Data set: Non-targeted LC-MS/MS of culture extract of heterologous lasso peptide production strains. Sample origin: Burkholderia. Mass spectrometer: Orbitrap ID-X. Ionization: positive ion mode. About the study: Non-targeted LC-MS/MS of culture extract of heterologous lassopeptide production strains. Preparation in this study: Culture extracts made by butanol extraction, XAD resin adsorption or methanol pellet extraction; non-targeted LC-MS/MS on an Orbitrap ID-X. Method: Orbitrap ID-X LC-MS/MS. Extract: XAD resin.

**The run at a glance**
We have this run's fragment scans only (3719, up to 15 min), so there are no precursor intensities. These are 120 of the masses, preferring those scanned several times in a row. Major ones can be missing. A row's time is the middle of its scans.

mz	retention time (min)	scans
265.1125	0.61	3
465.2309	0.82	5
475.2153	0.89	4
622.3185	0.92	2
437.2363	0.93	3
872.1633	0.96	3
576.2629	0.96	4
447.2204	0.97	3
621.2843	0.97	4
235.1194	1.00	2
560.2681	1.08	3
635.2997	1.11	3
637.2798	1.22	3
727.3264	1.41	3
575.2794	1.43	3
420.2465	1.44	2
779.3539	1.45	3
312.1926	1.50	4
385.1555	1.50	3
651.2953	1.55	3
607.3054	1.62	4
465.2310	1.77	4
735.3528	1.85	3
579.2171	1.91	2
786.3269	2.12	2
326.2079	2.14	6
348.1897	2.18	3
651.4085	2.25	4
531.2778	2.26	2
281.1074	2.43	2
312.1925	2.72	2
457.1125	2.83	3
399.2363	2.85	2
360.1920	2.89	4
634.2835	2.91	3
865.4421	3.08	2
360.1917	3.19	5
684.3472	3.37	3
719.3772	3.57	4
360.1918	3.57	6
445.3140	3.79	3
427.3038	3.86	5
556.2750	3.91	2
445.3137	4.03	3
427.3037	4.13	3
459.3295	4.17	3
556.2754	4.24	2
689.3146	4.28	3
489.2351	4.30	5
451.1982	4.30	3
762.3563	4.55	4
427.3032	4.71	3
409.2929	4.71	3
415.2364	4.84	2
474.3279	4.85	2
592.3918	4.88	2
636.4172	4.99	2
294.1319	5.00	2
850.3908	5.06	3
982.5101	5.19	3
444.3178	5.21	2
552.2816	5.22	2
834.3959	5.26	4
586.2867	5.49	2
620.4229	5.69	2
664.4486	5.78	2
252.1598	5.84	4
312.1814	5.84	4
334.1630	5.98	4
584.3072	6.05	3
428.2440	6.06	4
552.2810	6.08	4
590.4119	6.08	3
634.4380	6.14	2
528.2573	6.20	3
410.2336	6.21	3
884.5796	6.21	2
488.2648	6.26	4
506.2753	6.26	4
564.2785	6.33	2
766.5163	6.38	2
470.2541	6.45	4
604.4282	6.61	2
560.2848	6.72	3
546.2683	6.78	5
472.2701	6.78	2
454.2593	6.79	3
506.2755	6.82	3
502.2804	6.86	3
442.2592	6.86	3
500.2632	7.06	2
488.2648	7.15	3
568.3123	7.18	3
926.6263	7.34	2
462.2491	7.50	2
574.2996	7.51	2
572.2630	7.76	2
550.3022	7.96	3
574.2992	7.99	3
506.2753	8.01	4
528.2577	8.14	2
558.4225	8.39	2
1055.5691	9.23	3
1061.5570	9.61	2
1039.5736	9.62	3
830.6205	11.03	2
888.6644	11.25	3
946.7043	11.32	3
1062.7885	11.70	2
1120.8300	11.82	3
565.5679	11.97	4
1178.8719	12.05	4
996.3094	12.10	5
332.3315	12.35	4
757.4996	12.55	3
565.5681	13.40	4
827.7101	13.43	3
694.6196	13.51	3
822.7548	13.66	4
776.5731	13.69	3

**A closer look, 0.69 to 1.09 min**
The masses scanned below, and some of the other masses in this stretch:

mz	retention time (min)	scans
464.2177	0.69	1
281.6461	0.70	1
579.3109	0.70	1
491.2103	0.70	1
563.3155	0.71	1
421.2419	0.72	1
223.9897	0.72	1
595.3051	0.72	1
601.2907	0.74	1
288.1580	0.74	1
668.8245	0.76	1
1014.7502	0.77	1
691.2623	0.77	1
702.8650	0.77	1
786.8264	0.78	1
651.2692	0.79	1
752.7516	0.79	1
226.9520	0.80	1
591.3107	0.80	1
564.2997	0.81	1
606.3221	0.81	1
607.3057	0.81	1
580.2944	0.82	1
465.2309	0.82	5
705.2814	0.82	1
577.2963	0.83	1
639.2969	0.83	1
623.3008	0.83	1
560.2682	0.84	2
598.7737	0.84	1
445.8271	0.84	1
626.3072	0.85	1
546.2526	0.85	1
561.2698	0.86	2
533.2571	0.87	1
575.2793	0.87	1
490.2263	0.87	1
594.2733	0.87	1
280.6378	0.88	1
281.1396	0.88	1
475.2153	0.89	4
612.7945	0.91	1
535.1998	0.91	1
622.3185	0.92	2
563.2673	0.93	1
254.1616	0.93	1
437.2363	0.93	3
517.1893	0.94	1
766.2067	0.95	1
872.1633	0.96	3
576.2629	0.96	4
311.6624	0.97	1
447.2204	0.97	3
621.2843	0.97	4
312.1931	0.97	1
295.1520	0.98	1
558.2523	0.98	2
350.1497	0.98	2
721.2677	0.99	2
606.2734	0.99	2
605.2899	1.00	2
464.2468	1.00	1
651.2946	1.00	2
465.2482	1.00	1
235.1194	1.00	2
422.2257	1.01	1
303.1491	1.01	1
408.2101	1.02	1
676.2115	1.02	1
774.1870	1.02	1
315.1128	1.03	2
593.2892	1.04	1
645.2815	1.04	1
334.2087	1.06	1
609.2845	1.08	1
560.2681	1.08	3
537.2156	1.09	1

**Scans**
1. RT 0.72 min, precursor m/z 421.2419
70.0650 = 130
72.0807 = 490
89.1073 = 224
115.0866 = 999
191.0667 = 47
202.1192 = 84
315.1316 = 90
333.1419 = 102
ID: Small ions: 115.0866 C5H11N2O+, 89.1073 C4H13N2+, 72.0807 C4H10N+, 70.0650 C4H8N+. Tentative formulas, best first: C16H33N6O7+ 0.10. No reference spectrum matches.

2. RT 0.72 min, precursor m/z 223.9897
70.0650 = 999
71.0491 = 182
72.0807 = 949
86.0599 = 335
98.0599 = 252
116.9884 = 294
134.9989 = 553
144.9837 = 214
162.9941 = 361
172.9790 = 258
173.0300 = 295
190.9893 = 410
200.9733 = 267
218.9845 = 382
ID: No formula scored well. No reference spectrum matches.

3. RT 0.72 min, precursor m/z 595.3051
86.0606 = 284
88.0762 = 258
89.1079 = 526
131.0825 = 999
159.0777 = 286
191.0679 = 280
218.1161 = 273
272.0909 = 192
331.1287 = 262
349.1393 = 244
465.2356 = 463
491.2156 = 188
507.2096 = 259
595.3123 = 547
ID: Small ions: 89.1079 C4H13N2+, 88.0762 C4H10NO+, 86.0606 C4H8NO+. No formula scored well. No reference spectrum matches.

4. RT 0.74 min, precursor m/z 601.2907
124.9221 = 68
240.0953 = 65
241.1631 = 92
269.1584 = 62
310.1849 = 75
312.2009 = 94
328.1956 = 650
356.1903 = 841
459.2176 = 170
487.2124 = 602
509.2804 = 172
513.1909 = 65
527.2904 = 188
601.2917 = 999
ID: Likely formula C22H42N8O10 ([M+Na]+, ion C22H42N8NaO10+). Another ion of the same compound would help confirm this. (p = 0.77).
Peak assignments: 601.2917 = C22H42N8NaO10+ precursor; 527.2904 = C20H40N8NaO7+; 513.1909 = C18H30N6NaO10+; 487.2124 = C17H32N6NaO9+; 241.1631 = C9H22N4NaO2+; 240.0953 = C8H15N3NaO4+

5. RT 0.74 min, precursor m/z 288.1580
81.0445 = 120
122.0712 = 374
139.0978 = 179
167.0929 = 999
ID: Small ions: 167.0929 C7H11N4O+, 139.0978 C6H11N4+, 122.0712 C6H8N3+, 81.0445 C4H5N2+. Tentative formulas, best first: C13H18N7O+ 0.09. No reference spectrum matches.

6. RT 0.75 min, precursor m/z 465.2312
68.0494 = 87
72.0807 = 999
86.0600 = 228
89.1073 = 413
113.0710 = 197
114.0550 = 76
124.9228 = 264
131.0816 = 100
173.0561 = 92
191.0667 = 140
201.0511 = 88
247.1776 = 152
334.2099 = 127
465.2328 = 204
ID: Likely formula C17H32N6O9 ([M+H]+, ion C17H33N6O9+). (p = 0.96). Class: Carboxylic acids and derivatives.
Candidates for C17H32N6O9 [M+H]+, with the chance of each: NCCCCNC(=O)C(CCCN(O)C=O)NC(=O)C(CO)NC(=O)C(N)C(O)C(=O)O (in silico) 0.17; none of these 0.83
Peak assignments: 465.2328 = C17H33N6O9+ precursor; 173.0561 = C6H9N2O4+; 131.0816 = C5H11N2O2+; 114.0550 = C5H8NO2+; 113.0710 = C5H9N2O+; 89.1073 = C4H13N2+; 86.0600 = C4H8NO+; 72.0807 = C4H10N+; 68.0494 = C4H6N+

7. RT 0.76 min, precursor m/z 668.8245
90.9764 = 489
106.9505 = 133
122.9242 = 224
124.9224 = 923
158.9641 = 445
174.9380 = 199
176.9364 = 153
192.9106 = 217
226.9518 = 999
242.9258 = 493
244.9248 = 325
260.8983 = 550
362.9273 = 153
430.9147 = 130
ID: Reads as inorganic or metal-containing ion. (p = 0.65)

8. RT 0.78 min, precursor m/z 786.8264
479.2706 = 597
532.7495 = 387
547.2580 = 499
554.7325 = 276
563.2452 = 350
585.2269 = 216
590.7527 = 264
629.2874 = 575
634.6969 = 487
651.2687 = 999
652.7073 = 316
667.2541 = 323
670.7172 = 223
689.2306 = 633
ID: Likely salt cluster ion: C11H7O18F6Na9K+. This scan alone may not settle the call. (p = 0.89)

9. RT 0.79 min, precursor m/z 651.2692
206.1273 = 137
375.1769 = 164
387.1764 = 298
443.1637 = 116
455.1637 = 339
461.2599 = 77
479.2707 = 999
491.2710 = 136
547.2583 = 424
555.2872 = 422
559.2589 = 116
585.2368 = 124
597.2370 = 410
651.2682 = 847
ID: Precursor loses 3 H2O to 597.2370. Tentative formulas, best first: C36H40N2NaO8+ 0.08. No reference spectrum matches.

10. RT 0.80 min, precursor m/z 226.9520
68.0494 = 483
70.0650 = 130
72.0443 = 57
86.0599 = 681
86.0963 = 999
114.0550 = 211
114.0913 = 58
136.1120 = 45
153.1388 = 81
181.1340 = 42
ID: No formula scored well. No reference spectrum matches.

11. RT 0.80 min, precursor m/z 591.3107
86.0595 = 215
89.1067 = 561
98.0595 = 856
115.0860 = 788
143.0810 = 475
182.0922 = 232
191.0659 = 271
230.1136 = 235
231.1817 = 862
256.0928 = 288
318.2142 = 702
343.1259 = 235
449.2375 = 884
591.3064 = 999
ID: Small ions: 143.0810 C6H11N2O2+, 115.0860 C5H11N2O+, 89.1067 C4H13N2+, 86.0595 C4H8NO+. No formula scored well. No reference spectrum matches.

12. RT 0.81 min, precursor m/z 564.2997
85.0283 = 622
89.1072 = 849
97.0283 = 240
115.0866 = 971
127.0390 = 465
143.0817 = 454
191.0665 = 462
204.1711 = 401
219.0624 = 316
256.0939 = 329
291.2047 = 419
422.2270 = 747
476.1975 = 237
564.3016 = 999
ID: Small ions: 143.0817 C6H11N2O2+, 127.0390 C6H7O3+, 115.0866 C5H11N2O+, 97.0283 C5H5O2+, 89.1072 C4H13N2+, 85.0283 C4H5O2+. No formula scored well. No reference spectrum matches.

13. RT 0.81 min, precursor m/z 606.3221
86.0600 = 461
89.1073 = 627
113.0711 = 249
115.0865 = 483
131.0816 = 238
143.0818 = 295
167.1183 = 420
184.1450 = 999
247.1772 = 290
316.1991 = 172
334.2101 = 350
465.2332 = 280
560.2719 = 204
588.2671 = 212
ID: Small ions: 167.1183 C9H15N2O+, 143.0818 C6H11N2O2+, 131.0816 C5H11N2O2+, 115.0865 C5H11N2O+, 113.0711 C5H9N2O+, 89.1073 C4H13N2+, 86.0600 C4H8NO+. Tentative formulas, best first: C27H48N3O12+ 0.10. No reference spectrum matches.

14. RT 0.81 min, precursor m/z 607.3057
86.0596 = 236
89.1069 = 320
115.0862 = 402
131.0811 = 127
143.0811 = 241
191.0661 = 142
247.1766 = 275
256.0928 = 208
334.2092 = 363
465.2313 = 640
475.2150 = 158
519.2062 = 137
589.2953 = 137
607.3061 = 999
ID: Likely formula C23H42N8O11 ([M+H]+, ion C23H43N8O11+). (p = 0.99). Class: Carboxylic acids and derivatives.
Candidates for C23H42N8O11 [M+H]+, with the chance of each: NCCCCNC(=O)C(CCCN(O)C=O)NC(=O)C(CO)NC(=O)C(NC(=O)C(CCCN)NC=O)C(O)C(=O)O (in silico) 0.13; none of these 0.87
Peak assignments: 607.3061 = C23H43N8O11+ precursor; 589.2953 = C23H41N8O10+; 519.2062 = C19H31N6O11+; 475.2150 = C18H31N6O9+; 334.2092 = C13H28N5O5+; 256.0928 = C10H14N3O5+; 247.1766 = C10H23N4O3+; 191.0661 = C6H11N2O5+; 143.0811 = C6H11N2O2+; 131.0811 = C5H11N2O2+; 115.0862 = C5H11N2O+; 89.1069 = C4H13N2+; 86.0596 = C4H8NO+

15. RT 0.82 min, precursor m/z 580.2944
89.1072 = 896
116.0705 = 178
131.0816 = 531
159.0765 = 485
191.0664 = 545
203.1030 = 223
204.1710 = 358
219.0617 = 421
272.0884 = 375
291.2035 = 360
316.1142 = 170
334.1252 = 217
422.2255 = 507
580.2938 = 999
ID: Small ions: 159.0765 C6H11N2O3+, 131.0816 C5H11N2O2+, 116.0705 C5H10NO2+, 89.1072 C4H13N2+. No formula scored well. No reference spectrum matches.

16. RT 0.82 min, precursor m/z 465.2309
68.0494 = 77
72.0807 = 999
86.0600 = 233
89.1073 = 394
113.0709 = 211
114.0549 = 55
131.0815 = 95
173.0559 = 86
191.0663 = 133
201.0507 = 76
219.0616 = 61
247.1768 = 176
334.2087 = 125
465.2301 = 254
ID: Likely formula C17H32N6O9 ([M+H]+, ion C17H33N6O9+). (p = 0.96). Class: Carboxylic acids and derivatives.
Candidates for C17H32N6O9 [M+H]+, with the chance of each: NCCCCNC(=O)C(CCCN(O)C=O)NC(=O)C(CO)NC(=O)C(N)C(O)C(=O)O (in silico) 0.17; none of these 0.83
Peak assignments: 465.2301 = C17H33N6O9+ precursor; 334.2087 = C13H28N5O5+; 247.1768 = C10H23N4O3+; 219.0616 = C7H11N2O6+; 201.0507 = C7H9N2O5+; 191.0663 = C6H11N2O5+; 173.0559 = C6H9N2O4+; 131.0815 = C5H11N2O2+; 114.0549 = C5H8NO2+; 113.0709 = C5H9N2O+; 89.1073 = C4H13N2+; 86.0600 = C4H8NO+; 72.0807 = C4H10N+; 68.0494 = C4H6N+

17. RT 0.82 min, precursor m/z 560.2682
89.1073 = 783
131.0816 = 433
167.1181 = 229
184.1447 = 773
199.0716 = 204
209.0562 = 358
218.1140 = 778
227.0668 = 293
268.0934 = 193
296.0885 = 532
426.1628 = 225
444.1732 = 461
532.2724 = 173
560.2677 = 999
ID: Tentative composition C22H38N7O10+. This scan alone may not settle the call. (p = 0.77).
Peak assignments: 560.2677 = C22H38N7O10+ precursor; 532.2724 = C21H38N7O9+; 444.1732 = C17H26N5O9+; 426.1628 = C17H24N5O8+; 199.0716 = C8H11N2O4+; 184.1447 = C9H18N3O+; 167.1181 = C9H15N2O+; 131.0816 = C5H11N2O2+; 89.1073 = C4H13N2+

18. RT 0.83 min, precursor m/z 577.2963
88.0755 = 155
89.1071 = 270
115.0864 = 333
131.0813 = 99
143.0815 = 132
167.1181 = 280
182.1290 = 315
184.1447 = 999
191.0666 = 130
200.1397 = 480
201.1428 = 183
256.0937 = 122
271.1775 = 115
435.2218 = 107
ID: Small ions: 167.1181 C9H15N2O+, 143.0815 C6H11N2O2+, 131.0813 C5H11N2O2+, 115.0864 C5H11N2O+, 89.1071 C4H13N2+, 88.0755 C4H10NO+. No formula scored well. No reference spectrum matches.

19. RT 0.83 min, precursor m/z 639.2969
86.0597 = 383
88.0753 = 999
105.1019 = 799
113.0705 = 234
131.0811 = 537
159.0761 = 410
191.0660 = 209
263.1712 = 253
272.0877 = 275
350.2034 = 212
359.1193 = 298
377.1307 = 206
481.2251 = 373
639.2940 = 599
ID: [M+H]+ of C23H42N8O13; a weak lead is NCCCCNC(=O)C(CCCN(O)C=O)NC(=O)C(CO)NC(=O)C(NC(=O)C(CCCN(O)O)NC=O)C(O)C(=O)O or something close to it. (p = 0.51).
Peak assignments: 639.2940 = C23H43N8O13+ precursor; 481.2251 = C17H33N6O10+; 350.2034 = C13H28N5O6+; 272.0877 = C10H14N3O6+; 263.1712 = C10H23N4O4+; 191.0660 = C6H11N2O5+; 159.0761 = C6H11N2O3+; 131.0811 = C5H11N2O2+; 113.0705 = C5H9N2O+; 105.1019 = C4H13N2O+; 88.0753 = C4H10NO+; 86.0597 = C4H8NO+

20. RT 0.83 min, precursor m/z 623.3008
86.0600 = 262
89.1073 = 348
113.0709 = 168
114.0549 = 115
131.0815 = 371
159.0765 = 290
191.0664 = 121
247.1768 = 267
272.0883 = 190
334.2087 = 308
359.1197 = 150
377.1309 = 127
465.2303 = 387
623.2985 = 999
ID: Likely formula C23H42N8O12 ([M+H]+, ion C23H43N8O12+). (p = 0.99). Class: Carboxylic acids and derivatives.
Candidates for C23H42N8O12 [M+H]+, with the chance of each: Malleobactin X, NCCCCNC(=O)C(CCCN(O)C=O)NC(=O)C(CO)NC(=O)C(NC(=O)C(N)CCCN(O)C=O)C(O)C(=O)O 0.18; Malleobactin B, NCCCCNC(=O)C(CCCN(O)C=O)NC(=O)C(CO)NC(=O)C(NC(=O)C(CCCNO)NC=O)C(O)C(=O)O 0.15; none of these 0.67
Peak assignments: 623.2985 = C23H43N8O12+ precursor; 465.2303 = C17H33N6O9+; 377.1309 = C13H21N4O9+; 334.2087 = C13H28N5O5+; 247.1768 = C10H23N4O3+; 191.0664 = C6H11N2O5+; 159.0765 = C6H11N2O3+; 131.0815 = C5H11N2O2+; 114.0549 = C5H8NO2+; 113.0709 = C5H9N2O+; 89.1073 = C4H13N2+; 86.0600 = C4H8NO+

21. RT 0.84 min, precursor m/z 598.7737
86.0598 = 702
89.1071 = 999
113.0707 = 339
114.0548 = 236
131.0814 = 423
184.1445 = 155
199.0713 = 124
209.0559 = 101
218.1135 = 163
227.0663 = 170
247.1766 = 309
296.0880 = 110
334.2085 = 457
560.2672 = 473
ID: Small ions: 131.0814 C5H11N2O2+, 114.0548 C5H8NO2+, 113.0707 C5H9N2O+, 89.1071 C4H13N2+, 86.0598 C4H8NO+. No formula scored well. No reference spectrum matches.

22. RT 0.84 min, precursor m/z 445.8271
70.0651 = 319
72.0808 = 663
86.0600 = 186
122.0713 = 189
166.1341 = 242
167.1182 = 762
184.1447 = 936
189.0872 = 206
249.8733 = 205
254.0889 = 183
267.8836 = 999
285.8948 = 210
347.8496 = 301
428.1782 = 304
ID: Reads as inorganic or metal-containing ion. This scan alone may not settle the call. (p = 0.78)

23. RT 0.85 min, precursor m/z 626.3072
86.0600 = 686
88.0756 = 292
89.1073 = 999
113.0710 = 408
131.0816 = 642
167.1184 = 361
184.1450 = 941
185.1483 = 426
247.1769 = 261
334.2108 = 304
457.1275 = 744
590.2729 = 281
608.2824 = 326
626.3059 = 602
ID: Small ions: 167.1184 C9H15N2O+, 131.0816 C5H11N2O2+, 113.0710 C5H9N2O+, 89.1073 C4H13N2+, 88.0756 C4H10NO+, 86.0600 C4H8NO+. No formula scored well. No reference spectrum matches.

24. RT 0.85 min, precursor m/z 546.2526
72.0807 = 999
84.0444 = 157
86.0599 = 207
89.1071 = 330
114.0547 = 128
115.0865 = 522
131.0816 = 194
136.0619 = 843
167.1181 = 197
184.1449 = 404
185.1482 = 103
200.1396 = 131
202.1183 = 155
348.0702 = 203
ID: Small ions: 167.1181 C9H15N2O+, 136.0619 C5H6N5+, 131.0816 C5H11N2O2+, 115.0865 C5H11N2O+, 114.0547 C5H8NO2+, 89.1071 C4H13N2+, 86.0599 C4H8NO+, 84.0444 C4H6NO+, 72.0807 C4H10N+. No formula scored well. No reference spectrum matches.

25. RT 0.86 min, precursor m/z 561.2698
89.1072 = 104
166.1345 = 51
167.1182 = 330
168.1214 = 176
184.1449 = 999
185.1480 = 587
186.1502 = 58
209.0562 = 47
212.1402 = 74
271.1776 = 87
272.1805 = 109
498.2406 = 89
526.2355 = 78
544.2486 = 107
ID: Small ions: 167.1182 C9H15N2O+, 89.1072 C4H13N2+. No formula scored well. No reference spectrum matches.

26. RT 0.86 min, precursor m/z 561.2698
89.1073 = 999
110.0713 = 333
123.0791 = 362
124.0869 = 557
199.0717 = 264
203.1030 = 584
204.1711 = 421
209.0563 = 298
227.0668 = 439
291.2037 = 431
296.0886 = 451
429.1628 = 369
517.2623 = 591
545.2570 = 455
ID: Small ions: 124.0869 C6H10N3+, 110.0713 C5H8N3+, 89.1073 C4H13N2+. No formula scored well. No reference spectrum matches.

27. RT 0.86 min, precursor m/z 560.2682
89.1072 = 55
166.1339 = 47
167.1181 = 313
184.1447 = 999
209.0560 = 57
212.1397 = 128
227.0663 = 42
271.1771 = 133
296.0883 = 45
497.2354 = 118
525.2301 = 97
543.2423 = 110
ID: Tentative composition C22H38N7O10+. This scan alone may not settle the call. (p = 0.77).
Peak assignments: 543.2423 = C22H35N6O10+; 525.2301 = C22H33N6O9+; 497.2354 = C21H33N6O8+; 271.1771 = C12H23N4O3+; 227.0663 = C9H11N2O5+; 212.1397 = C10H18N3O2+; 209.0560 = C9H9N2O4+; 184.1447 = C9H18N3O+; 167.1181 = C9H15N2O+; 166.1339 = C9H16N3+; 89.1072 = C4H13N2+

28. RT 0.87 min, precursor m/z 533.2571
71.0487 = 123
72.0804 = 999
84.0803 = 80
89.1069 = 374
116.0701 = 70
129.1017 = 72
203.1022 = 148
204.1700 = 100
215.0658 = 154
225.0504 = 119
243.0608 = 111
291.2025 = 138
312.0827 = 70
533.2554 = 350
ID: [M+H]+ of C21H36N6O10; a weak lead is CC(N)C(=O)NC(CCC(=O)NC(CCCC(N)C(=O)O)C(=O)NC(C)C(=O)NC(C)C(=O)O)C(=O)O or something close to it. (p = 0.51). Class: Carboxylic acids and derivatives. This scan alone may not settle the call.
Peak assignments: 533.2554 = C21H37N6O10+ precursor; 312.0827 = C12H14N3O7+; 291.2025 = C12H27N4O4+; 243.0608 = C9H11N2O6+; 225.0504 = C9H9N2O5+; 215.0658 = C8H11N2O5+; 204.1700 = C9H22N3O2+; 203.1022 = C8H15N2O4+; 129.1017 = C6H13N2O+; 116.0701 = C5H10NO2+; 89.1069 = C4H13N2+; 84.0803 = C5H10N+; 72.0804 = C4H10N+; 71.0487 = C4H7O+

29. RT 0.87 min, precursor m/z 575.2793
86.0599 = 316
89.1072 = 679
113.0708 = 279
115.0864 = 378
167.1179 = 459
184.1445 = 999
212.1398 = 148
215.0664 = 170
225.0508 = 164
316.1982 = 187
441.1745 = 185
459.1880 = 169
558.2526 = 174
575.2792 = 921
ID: Tentative composition C22H39N8O10+. Another ion of the same compound would help confirm this. (p = 0.51).
Peak assignments: 575.2792 = C22H39N8O10+ precursor; 558.2526 = C22H36N7O10+; 459.1880 = C20H25N7O6+•; 316.1982 = C13H26N5O4+; 225.0508 = C9H9N2O5+; 215.0664 = C8H11N2O5+; 212.1398 = C10H18N3O2+; 184.1445 = C9H18N3O+; 167.1179 = C9H15N2O+; 115.0864 = C5H11N2O+; 113.0708 = C5H9N2O+; 89.1072 = C4H13N2+; 86.0599 = C4H8NO+

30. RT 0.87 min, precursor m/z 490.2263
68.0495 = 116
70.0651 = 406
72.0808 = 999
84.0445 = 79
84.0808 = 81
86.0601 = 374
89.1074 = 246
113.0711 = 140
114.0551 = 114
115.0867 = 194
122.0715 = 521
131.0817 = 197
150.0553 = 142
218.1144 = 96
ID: Small ions: 131.0817 C5H11N2O2+, 122.0715 C6H8N3+, 115.0867 C5H11N2O+, 114.0551 C5H8NO2+, 113.0711 C5H9N2O+, 89.1074 C4H13N2+, 86.0601 C4H8NO+, 84.0808 C5H10N+, 84.0445 C4H6NO+, 72.0808 C4H10N+, 70.0651 C4H8N+, 68.0495 C4H6N+. Tentative formulas, best first: C18H32N7O9+ 0.24. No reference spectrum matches.

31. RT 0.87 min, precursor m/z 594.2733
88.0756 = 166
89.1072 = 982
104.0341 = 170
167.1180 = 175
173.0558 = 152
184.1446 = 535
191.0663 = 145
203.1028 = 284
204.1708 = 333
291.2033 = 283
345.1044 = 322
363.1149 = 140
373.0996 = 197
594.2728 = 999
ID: Small ions: 173.0558 C6H9N2O4+, 167.1180 C9H15N2O+, 104.0341 C3H6NO3+, 89.1072 C4H13N2+, 88.0756 C4H10NO+. No formula scored well. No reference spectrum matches.

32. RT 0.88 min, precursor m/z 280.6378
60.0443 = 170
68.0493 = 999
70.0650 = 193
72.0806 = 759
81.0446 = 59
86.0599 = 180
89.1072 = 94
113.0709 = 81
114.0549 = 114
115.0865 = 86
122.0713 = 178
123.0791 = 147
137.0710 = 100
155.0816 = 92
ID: Small ions: 72.0806 C4H10N+, 70.0650 C4H8N+, 68.0493 C4H6N+, 60.0443 C2H6NO+. No formula scored well. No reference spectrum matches.

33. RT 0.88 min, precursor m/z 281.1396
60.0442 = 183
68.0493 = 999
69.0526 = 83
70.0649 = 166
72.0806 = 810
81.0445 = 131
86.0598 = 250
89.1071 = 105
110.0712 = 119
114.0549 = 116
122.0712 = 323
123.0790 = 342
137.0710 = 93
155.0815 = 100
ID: Small ions: 137.0710 C7H9N2O+, 122.0712 C6H8N3+, 110.0712 C5H8N3+, 89.1071 C4H13N2+, 86.0598 C4H8NO+, 81.0445 C4H5N2+, 72.0806 C4H10N+, 70.0649 C4H8N+, 68.0493 C4H6N+, 60.0442 C2H6NO+. No formula scored well. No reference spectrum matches.

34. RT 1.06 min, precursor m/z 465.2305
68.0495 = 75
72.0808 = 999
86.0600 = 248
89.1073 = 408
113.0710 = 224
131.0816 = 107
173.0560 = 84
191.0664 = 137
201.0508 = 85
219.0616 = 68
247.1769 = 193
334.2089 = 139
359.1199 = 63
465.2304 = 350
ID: Likely formula C17H32N6O9 ([M+H]+, ion C17H33N6O9+). (p = 0.96). Class: Carboxylic acids and derivatives.
Candidates for C17H32N6O9 [M+H]+, with the chance of each: NCCCCNC(=O)C(CCCN(O)C=O)NC(=O)C(CO)NC(=O)C(N)C(O)C(=O)O (in silico) 0.17; none of these 0.83
Peak assignments: 465.2304 = C17H33N6O9+ precursor; 334.2089 = C13H28N5O5+; 247.1769 = C10H23N4O3+; 201.0508 = C7H9N2O5+; 191.0664 = C6H11N2O5+; 173.0560 = C6H9N2O4+; 131.0816 = C5H11N2O2+; 113.0710 = C5H9N2O+; 89.1073 = C4H13N2+; 86.0600 = C4H8NO+; 72.0808 = C4H10N+; 68.0495 = C4H6N+

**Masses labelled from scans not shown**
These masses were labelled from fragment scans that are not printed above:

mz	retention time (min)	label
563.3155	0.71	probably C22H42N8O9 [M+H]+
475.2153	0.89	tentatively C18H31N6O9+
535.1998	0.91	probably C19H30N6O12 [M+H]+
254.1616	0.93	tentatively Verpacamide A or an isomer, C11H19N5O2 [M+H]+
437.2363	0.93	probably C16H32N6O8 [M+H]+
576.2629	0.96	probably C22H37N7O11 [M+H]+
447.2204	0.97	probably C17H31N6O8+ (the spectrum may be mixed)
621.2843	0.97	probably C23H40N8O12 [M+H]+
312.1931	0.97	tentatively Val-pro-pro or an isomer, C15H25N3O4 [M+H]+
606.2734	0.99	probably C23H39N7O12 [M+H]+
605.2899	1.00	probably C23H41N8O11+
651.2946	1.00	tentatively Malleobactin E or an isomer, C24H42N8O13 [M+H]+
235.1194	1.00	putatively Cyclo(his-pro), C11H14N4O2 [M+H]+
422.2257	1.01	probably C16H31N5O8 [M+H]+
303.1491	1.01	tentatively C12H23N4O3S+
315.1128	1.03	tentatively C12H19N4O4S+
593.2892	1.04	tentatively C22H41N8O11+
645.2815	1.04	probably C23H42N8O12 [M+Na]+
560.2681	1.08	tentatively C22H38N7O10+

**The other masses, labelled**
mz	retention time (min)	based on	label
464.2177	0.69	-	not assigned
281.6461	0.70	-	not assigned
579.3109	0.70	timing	probably [M+H]+ of the molecule that gives 601.2907 (C22H42N8O10)
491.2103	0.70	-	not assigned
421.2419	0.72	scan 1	not assigned
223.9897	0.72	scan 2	not assigned
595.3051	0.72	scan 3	not assigned
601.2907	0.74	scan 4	probably C22H42N8O10 [M+Na]+
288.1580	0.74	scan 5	not assigned
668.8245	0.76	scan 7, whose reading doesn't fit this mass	not assigned
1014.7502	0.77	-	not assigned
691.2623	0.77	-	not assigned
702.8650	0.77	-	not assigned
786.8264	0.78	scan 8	probably a salt cluster ion
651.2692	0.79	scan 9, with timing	probably [M+2Na-H]+ of the molecule that gives 607.3057 (C23H42N8O11)
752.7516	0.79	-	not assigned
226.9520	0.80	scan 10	not assigned
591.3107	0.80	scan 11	not assigned
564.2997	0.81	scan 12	not assigned
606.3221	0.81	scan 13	not assigned
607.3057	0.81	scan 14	probably C23H42N8O11 [M+H]+
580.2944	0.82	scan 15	not assigned
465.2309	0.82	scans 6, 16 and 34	probably C17H32N6O9 [M+H]+
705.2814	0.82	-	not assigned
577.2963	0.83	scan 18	not assigned
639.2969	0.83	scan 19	tentatively NCCCCNC(=O)C(CCCN(O)C=O)NC(=O)C(CO)NC(=O)C(NC(=O)C(CCCN(O)O)NC=O)C(O)C(=O)O or an isomer, C23H42N8O13 [M+H]+
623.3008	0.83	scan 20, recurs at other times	probably C23H42N8O12 [M+H]+ (perhaps background, or a peak's tail)
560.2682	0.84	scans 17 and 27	tentatively C22H38N7O10+
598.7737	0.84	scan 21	not assigned
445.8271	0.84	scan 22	probably an inorganic or metal-containing ion
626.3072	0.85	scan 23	not assigned
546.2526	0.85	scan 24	not assigned
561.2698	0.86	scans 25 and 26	not assigned
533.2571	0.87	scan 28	tentatively CC(N)C(=O)NC(CCC(=O)NC(CCCC(N)C(=O)O)C(=O)NC(C)C(=O)NC(C)C(=O)O)C(=O)O or an isomer, C21H36N6O10 [M+H]+
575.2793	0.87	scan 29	tentatively C22H39N8O10+
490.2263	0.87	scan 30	not assigned
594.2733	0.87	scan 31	not assigned
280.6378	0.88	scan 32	not assigned
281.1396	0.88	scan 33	not assigned
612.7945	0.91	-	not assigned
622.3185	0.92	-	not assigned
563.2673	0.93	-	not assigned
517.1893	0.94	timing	probably [M+H-H2O]+ of the molecule that gives 535.1998 (C19H30N6O12)
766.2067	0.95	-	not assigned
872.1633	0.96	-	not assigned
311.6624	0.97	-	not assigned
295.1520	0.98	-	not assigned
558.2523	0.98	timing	probably [M+H-H2O]+ of the molecule that gives 576.2629 (C22H37N7O11)
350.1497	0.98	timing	probably [M+K]+ of the molecule that gives 312.1931 (tentatively Val-pro-pro or an isomer)
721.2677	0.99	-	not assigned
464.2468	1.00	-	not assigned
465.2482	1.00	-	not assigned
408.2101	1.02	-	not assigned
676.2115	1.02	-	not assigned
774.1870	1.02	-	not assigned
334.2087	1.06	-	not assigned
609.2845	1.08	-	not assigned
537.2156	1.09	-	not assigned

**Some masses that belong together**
- At 0.74 min, 2 masses probably come from one molecule, C22H42N8O10: 601.2907 [M+Na]+ and 579.3109 [M+H]+.
- At 0.81 min, 2 masses probably come from one molecule, C23H42N8O11: 607.3057 [M+H]+ and 651.2692 [M+2Na-H]+.
- At 0.91 min, 2 masses probably come from one molecule, C19H30N6O12: 535.1998 [M+H]+ and 517.1893 [M+H-H2O]+.
- At 0.96 min, 2 masses probably come from one molecule, C22H37N7O11: 576.2629 [M+H]+ and 558.2523 [M+H-H2O]+.
- At 0.97 min, 2 masses probably come from one molecule, tentatively Val-pro-pro or an isomer (C15H25N3O4): 312.1931 [M+H]+ and 350.1497 [M+K]+.